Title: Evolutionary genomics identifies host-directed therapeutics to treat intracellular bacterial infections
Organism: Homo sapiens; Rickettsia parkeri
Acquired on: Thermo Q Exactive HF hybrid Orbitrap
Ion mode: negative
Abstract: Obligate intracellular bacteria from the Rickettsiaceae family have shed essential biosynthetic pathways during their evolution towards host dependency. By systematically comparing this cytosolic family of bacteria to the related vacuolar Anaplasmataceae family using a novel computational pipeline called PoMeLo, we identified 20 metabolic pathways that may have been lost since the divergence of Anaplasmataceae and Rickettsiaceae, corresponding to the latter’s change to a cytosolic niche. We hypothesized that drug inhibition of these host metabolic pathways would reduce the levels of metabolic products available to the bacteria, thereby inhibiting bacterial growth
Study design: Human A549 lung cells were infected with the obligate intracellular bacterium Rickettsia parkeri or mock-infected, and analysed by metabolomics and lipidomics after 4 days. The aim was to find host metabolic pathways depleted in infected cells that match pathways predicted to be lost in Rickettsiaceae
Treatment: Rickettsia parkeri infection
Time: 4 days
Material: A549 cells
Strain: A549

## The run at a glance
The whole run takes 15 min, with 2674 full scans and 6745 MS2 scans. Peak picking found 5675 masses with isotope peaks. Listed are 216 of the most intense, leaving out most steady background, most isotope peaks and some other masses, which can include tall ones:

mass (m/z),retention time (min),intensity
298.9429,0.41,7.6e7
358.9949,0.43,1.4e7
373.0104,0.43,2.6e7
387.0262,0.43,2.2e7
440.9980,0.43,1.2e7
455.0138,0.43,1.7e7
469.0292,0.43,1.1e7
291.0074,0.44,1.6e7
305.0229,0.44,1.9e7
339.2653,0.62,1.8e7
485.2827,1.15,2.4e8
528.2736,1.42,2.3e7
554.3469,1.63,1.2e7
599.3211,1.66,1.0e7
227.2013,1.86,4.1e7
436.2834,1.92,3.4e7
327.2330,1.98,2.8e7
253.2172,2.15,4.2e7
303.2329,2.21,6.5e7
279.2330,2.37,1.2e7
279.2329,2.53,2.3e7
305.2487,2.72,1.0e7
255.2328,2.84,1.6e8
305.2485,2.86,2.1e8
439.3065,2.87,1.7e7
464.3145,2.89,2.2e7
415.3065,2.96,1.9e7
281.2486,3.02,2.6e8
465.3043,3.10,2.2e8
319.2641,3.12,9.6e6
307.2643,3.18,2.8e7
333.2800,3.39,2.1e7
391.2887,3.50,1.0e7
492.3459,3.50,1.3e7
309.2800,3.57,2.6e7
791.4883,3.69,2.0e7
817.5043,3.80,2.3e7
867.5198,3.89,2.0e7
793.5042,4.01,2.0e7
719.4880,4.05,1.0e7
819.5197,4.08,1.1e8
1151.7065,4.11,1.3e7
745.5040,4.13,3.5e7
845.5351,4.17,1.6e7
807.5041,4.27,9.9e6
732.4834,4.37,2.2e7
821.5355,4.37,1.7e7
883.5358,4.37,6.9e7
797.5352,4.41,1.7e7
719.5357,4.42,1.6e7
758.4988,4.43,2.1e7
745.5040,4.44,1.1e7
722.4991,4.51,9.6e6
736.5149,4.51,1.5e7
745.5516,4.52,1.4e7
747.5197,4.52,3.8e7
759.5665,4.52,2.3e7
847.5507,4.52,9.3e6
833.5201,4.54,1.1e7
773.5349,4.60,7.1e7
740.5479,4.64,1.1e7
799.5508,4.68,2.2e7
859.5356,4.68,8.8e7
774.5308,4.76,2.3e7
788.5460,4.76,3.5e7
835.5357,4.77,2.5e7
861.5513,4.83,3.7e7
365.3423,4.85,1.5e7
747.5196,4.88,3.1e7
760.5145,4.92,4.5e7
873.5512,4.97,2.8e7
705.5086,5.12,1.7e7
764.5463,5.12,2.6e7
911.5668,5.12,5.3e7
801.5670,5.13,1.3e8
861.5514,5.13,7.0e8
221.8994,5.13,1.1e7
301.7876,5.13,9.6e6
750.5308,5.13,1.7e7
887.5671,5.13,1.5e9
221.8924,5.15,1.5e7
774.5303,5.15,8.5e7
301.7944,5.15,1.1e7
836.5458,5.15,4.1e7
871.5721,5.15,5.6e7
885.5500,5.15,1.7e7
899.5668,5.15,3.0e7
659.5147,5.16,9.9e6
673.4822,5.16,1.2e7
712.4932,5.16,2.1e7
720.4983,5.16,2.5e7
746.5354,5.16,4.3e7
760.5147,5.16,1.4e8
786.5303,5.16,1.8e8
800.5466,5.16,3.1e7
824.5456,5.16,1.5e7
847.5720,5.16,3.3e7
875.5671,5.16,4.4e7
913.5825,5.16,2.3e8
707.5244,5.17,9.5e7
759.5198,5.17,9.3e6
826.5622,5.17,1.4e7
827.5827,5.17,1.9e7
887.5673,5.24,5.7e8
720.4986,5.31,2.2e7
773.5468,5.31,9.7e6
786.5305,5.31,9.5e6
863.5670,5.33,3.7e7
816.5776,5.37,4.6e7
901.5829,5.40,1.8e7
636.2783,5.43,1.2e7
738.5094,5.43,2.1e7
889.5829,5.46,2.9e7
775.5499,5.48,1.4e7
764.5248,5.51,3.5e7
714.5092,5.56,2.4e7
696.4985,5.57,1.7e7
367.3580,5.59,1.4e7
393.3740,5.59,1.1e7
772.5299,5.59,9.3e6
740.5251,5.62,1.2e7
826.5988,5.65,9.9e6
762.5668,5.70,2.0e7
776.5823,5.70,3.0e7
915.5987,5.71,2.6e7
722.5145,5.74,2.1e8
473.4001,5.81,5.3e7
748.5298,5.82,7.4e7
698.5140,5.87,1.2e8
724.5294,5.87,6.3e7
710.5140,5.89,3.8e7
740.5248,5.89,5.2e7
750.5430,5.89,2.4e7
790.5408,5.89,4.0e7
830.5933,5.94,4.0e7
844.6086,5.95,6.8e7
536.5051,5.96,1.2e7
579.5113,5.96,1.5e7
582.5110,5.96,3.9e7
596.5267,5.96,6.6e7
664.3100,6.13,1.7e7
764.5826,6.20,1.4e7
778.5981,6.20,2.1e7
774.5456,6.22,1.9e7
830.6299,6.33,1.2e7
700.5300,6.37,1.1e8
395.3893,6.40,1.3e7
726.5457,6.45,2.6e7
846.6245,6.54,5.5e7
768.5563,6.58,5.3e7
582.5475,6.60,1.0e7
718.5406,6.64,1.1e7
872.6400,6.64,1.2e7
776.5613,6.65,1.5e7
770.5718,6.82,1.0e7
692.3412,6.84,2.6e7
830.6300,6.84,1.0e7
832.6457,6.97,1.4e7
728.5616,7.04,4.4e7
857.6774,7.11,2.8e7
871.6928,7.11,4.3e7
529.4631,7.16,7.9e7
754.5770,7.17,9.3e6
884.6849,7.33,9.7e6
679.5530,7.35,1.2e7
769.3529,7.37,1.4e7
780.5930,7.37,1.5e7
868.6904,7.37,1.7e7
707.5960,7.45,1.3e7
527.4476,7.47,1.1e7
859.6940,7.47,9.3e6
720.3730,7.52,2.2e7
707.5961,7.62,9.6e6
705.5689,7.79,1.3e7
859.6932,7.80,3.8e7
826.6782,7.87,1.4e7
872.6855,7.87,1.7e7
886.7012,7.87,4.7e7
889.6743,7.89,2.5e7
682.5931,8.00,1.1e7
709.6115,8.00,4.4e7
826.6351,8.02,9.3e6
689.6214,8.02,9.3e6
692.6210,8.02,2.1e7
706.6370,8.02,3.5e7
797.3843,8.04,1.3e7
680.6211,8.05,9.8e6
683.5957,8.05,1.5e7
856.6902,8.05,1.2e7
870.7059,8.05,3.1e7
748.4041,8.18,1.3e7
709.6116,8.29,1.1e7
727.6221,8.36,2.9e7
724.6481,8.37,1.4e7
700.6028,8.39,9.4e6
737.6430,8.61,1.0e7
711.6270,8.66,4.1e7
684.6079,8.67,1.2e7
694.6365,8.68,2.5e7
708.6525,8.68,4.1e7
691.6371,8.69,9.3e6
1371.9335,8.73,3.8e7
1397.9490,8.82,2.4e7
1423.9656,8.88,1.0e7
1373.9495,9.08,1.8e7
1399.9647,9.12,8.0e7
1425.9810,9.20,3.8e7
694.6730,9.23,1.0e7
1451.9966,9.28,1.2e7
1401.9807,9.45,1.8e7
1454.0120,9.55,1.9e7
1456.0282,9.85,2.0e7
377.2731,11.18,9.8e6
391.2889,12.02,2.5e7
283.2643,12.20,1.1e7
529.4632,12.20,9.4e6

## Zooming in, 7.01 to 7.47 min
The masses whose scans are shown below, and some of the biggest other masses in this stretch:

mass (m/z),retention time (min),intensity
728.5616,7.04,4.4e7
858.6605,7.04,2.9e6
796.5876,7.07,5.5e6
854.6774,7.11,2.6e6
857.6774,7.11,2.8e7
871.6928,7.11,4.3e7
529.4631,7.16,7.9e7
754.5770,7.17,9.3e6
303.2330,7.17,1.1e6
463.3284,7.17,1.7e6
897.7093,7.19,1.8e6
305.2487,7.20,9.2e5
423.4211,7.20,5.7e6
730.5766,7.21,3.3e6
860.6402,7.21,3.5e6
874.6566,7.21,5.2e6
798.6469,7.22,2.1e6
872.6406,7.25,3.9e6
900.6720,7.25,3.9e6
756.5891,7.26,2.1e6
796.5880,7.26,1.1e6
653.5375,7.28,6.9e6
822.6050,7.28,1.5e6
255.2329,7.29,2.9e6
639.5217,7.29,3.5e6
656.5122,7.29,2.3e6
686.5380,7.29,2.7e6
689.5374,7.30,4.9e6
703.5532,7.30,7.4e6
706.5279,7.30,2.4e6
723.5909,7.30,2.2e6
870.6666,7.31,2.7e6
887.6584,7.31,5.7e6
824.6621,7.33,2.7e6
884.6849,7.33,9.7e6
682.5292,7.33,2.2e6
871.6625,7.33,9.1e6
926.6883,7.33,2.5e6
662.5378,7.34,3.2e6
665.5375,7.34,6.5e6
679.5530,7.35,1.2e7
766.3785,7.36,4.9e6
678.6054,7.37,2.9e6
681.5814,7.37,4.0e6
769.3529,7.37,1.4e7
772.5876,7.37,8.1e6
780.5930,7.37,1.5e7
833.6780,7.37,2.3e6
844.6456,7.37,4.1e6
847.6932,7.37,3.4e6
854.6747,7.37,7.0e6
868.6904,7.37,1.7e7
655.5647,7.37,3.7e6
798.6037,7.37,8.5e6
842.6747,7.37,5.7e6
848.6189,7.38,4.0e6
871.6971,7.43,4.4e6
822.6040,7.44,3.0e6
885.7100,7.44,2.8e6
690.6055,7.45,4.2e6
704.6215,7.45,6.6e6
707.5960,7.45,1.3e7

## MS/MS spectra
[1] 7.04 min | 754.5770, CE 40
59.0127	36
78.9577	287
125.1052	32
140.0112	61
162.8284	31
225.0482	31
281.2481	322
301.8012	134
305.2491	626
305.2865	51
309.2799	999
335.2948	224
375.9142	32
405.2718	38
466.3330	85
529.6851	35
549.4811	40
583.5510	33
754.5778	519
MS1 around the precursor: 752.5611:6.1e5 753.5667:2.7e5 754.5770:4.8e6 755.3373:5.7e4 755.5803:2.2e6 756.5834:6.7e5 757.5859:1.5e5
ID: A weak lead: PE O-38:3, C43H82NO7P, [M-H]-. (p = 0.52)

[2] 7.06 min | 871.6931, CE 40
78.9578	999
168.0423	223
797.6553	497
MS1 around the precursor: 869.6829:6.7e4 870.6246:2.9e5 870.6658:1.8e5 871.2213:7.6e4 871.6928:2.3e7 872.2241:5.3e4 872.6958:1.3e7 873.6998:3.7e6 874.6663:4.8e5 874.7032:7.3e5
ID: Ion C49H96N2O8P-, likely [M+CH3COO]- of C47H93N2O6P; structure open.

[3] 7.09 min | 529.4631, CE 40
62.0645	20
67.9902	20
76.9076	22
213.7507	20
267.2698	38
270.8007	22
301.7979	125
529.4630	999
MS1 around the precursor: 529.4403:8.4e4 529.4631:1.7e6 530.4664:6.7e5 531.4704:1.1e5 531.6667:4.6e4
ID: Ion formula probably C35H61O3-. This scan alone may not settle the call.

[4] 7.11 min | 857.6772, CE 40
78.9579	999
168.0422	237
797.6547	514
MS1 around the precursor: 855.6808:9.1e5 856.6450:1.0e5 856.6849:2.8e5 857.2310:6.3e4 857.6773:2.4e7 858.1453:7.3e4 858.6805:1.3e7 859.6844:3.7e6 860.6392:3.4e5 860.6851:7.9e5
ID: Elutes with scan 2, and the two masses fit one molecule, C47H93N2O6P, as [M+CH3COO]- there and [M+HCOO]- here. SM 42:2;O2, C47H93N2O6P, [M+HCOO]-; sphingomyelin by its class-specific fragments.

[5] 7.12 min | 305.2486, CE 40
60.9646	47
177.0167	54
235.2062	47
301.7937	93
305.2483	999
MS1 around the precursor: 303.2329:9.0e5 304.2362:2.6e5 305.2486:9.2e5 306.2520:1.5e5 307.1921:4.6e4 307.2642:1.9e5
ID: The ion is C20H33O2-. This scan alone may not settle the call.

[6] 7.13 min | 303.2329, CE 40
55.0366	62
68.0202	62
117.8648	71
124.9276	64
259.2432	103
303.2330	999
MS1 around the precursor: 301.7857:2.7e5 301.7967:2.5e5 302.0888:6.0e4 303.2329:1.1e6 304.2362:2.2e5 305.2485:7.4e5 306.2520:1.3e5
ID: Neutral losses: CO2 to 259.2432. Ion formula probably C20H31O2-. This scan alone may not settle the call.

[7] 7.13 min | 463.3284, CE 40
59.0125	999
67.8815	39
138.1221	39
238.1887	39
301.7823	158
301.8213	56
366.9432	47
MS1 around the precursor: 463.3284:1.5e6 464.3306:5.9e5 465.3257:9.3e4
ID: Ion formula probably C24H47O8-. This scan alone may not settle the call.

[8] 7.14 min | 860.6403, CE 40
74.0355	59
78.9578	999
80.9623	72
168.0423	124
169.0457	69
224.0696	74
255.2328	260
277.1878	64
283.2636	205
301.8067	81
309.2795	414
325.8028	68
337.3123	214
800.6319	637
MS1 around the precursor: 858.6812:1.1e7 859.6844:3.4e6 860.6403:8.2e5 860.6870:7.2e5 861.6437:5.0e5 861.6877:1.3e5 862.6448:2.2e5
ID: The ion is C47H91NO10P-.

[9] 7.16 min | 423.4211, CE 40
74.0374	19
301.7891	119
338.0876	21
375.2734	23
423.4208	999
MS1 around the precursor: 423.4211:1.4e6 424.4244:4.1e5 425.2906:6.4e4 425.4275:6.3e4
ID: Ion formula probably C28H55O2-.

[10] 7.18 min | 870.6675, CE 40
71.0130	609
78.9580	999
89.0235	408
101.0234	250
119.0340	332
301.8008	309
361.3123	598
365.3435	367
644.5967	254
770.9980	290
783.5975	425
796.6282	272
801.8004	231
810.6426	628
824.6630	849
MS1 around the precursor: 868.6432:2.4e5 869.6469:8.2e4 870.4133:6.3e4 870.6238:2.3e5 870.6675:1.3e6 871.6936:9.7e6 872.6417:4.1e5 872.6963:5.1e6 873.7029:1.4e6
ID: Neutral losses: C2H4O2 to 810.6426. Ion formula probably C49H92NO11-.

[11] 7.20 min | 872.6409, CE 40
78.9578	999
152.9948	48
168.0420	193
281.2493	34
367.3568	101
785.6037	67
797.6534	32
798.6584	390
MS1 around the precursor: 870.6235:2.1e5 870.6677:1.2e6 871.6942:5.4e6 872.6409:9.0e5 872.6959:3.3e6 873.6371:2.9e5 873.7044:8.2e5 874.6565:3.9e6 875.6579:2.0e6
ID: The ion is C48H91NO10P-. The spectrum may be mixed.

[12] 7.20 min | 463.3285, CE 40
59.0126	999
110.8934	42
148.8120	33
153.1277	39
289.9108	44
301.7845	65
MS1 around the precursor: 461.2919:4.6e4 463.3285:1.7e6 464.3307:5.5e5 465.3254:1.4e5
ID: Ion formula probably C24H47O8-.

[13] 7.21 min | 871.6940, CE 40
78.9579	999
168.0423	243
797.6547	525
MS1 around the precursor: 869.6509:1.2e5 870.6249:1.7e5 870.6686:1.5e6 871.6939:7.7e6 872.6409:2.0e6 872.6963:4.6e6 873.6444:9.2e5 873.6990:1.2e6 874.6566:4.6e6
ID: Elutes with scan 4, and together they fit one molecule, C47H93N2O6P, as [M+HCOO]- there and [M+CH3COO]- here. So this ion is probably C49H96N2O8P-.

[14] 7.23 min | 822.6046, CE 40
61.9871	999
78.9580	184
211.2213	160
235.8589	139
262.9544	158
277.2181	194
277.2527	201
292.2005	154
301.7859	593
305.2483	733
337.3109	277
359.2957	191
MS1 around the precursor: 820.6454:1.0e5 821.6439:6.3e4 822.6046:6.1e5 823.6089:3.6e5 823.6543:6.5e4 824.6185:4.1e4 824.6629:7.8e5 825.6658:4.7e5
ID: The ion is C47H85NO8P-. This scan alone may not settle the call.

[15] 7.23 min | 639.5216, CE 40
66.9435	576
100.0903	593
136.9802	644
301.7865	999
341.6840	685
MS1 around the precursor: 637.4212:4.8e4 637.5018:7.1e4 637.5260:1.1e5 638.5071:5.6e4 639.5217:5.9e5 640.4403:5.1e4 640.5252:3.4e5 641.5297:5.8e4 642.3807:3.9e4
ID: Likely inorganic or metal-containing ion. (p = 0.65)

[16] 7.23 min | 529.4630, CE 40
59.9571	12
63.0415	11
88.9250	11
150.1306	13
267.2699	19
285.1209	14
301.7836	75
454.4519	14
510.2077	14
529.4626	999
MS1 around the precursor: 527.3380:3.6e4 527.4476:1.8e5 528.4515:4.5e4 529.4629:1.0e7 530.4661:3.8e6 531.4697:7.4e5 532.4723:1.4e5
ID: Ion formula probably C35H61O3-. This scan alone may not settle the call.

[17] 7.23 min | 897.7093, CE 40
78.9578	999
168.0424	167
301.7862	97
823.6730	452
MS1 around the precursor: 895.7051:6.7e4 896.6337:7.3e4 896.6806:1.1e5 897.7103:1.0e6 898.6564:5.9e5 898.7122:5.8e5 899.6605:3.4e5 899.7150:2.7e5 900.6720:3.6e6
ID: Ion formula probably C51H98N2O8P-.

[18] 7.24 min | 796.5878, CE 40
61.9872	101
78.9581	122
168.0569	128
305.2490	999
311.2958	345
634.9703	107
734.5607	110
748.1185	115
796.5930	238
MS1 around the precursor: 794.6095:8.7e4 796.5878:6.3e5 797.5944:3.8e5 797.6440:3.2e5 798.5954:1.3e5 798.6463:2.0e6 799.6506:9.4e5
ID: Ion formula probably C45H83NO8P-. (p = 0.73) Likely class: Glycerophospholipids.

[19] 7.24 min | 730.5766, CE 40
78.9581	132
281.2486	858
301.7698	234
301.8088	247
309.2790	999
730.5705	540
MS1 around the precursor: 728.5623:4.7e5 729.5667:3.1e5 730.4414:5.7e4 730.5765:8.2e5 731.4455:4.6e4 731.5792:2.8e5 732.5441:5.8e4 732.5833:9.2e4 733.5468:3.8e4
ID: Ranked ion formulas (unconfirmed): C41H81NO7P-, score 0.84. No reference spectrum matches.

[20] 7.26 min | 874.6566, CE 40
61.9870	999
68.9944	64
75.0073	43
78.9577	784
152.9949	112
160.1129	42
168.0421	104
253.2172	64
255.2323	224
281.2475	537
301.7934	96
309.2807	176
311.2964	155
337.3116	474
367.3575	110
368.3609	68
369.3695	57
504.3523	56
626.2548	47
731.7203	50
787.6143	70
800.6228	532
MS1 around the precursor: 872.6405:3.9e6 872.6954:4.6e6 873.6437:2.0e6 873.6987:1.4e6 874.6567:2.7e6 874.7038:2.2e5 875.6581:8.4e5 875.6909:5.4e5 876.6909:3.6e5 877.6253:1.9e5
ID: The ion is C48H93NO10P-.

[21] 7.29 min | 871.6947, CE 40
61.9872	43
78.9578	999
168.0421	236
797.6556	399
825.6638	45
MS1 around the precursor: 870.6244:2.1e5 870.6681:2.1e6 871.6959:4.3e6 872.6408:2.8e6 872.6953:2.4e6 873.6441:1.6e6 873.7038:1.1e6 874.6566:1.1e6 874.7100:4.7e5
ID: Comes out with scan 4, and the two masses fit one molecule, C47H93N2O6P, as [M+HCOO]- there and [M+CH3COO]- here. The ion is then C49H96N2O8P-.

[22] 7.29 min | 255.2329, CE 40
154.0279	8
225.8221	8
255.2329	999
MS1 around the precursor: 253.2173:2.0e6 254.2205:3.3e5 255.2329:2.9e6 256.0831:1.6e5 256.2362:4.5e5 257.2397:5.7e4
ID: Ion formula probably C16H31O2-. This scan alone may not settle the call.

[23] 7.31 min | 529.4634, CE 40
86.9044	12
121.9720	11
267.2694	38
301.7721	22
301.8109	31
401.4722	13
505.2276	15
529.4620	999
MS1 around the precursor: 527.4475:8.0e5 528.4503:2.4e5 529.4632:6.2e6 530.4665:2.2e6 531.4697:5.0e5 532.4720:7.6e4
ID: Ion C35H61O3-, likely [M-H]- of C35H62O3; structure open.

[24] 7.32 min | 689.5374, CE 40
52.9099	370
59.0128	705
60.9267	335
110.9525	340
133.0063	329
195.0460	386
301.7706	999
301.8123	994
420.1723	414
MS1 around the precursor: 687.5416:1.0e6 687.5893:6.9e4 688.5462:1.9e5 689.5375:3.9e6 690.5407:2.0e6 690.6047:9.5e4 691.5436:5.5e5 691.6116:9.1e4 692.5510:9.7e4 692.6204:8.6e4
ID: Ion formula probably C42H73O7-. Much of the strong signal is not assigned to this ion.

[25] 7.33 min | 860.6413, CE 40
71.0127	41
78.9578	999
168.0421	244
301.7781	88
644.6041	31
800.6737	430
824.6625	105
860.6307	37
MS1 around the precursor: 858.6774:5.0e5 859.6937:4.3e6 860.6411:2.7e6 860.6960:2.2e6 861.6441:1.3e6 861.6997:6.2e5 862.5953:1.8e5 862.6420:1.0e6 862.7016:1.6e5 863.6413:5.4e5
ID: The ion is C47H91NO10P-. This scan alone may not settle the call.

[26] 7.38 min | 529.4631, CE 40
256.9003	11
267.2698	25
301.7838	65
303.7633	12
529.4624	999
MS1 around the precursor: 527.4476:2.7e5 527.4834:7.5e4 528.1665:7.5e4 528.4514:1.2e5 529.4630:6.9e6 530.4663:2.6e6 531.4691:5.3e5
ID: Ion formula probably C35H61O3-. This scan alone may not settle the call.

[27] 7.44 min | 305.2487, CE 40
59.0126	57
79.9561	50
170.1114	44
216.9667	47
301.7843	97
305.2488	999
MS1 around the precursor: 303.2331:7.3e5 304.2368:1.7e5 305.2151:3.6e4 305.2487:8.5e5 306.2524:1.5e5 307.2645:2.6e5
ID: Ion formula probably C20H33O2-. This scan alone may not settle the call.

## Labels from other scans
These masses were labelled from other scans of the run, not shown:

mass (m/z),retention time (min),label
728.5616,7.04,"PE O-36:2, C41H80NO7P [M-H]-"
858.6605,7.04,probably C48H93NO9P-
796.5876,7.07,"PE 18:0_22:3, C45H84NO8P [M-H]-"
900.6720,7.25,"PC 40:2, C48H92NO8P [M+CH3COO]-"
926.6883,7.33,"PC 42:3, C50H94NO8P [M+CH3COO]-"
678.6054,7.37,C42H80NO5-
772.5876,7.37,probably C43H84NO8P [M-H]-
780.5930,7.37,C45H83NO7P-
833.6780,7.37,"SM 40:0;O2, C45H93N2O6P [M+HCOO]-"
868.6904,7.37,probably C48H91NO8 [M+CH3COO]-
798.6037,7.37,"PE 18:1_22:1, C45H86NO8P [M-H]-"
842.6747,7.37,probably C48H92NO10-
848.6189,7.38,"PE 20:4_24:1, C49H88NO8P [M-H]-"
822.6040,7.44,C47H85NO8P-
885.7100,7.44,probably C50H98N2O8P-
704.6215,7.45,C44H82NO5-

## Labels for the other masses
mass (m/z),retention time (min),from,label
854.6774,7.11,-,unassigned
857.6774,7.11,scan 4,"SM 42:2;O2, C47H93N2O6P [M+HCOO]-"
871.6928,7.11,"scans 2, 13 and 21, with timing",probably [M+CH3COO]- of the molecule that gives 857.6774 (SM 42:2;O2)
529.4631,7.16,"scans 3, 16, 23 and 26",probably C35H62O3 [M-H]-
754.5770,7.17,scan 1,"tentatively PE O-38:3, C43H82NO7P [M-H]-"
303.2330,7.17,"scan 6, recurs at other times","tentatively C20H31O2- (perhaps background, or a peak's tail)"
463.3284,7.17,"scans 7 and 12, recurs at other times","tentatively C24H47O8- (perhaps background, or a peak's tail)"
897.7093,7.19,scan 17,tentatively C51H98N2O8P-
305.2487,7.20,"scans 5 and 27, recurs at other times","probably C20H33O2- (perhaps background, or a peak's tail)"
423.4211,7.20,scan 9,tentatively C28H55O2-
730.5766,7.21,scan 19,unassigned
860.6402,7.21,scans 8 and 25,probably C47H91NO10P-
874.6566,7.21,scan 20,probably C48H93NO10P-
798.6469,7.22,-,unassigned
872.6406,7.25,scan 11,probably C48H91NO10P- (the spectrum may be mixed)
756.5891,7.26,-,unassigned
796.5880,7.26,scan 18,tentatively C45H83NO8P-
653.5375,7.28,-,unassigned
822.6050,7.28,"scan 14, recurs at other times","probably C47H85NO8P- (perhaps background, or a peak's tail)"
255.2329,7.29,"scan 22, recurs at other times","tentatively C16H31O2- (perhaps background, or a peak's tail)"
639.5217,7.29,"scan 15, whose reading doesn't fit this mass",unassigned
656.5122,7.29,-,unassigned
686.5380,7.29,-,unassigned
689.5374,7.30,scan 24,"tentatively C42H73O7- (the spectrum may be mixed), which with 703.5532 and 706.5279 fits [M+HCOO]- of C41H72O5"
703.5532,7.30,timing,probably [M+CH3COO]- of the molecule that gives 689.5374 (tentatively C41H72O5)
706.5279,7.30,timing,probably [M+NO3]- of the molecule that gives 689.5374 (tentatively C41H72O5)
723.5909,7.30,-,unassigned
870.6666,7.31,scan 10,"tentatively C49H92NO11-, which with 824.6621, 884.6849 and 887.6584 fits [M+HCOO]- of C48H91NO9"
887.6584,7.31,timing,probably [M+NO3]- of the molecule that gives 870.6666 (tentatively C48H91NO9)
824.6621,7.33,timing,probably [M-H]- of the molecule that gives 870.6666 (tentatively C48H91NO9)
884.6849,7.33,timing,probably [M+CH3COO]- of the molecule that gives 870.6666 (tentatively C48H91NO9)
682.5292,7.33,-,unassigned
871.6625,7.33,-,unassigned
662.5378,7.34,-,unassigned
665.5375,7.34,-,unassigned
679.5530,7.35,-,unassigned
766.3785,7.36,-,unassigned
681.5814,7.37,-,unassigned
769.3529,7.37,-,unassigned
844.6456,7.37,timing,probably [M+Cl]- of the molecule that gives 868.6904 (C48H91NO8)
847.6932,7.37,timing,probably [M+CH3COO]- of the molecule that gives 833.6780 (SM 40:0;O2)
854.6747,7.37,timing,probably [M+HCOO]- of the molecule that gives 868.6904 (C48H91NO8)
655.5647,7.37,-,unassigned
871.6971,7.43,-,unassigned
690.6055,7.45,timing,probably [M+HCOO]- of the molecule that gives 704.6215 (C42H79NO3)
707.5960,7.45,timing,probably [M+NO3]- of the molecule that gives 704.6215 (C42H79NO3)

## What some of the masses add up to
- At 7.11 min, 2 masses probably come from one molecule, SM 42:2;O2 (C47H93N2O6P): 857.6774 [M+HCOO]- and 871.6928 [M+CH3COO]-.
- At 7.30 min, 3 masses probably come from one molecule, C41H72O5: 689.5374 [M+HCOO]-, 703.5532 [M+CH3COO]- and 706.5279 [M+NO3]-.
- At 7.31 min, 4 masses probably come from one molecule, C48H91NO9: 870.6666 [M+HCOO]-, 824.6621 [M-H]-, 884.6849 [M+CH3COO]- and 887.6584 [M+NO3]-.
- At 7.37 min, 2 masses probably come from one molecule, SM 40:0;O2 (C45H93N2O6P): 833.6780 [M+HCOO]- and 847.6932 [M+CH3COO]-.
- At 7.37 min, 3 masses probably come from one molecule, C48H91NO8: 868.6904 [M+CH3COO]-, 854.6747 [M+HCOO]- and 844.6456 [M+Cl]-.
- At 7.45 min, 3 masses probably come from one molecule, C42H79NO3: 704.6215 [M+CH3COO]-, 690.6055 [M+HCOO]- and 707.5960 [M+NO3]-.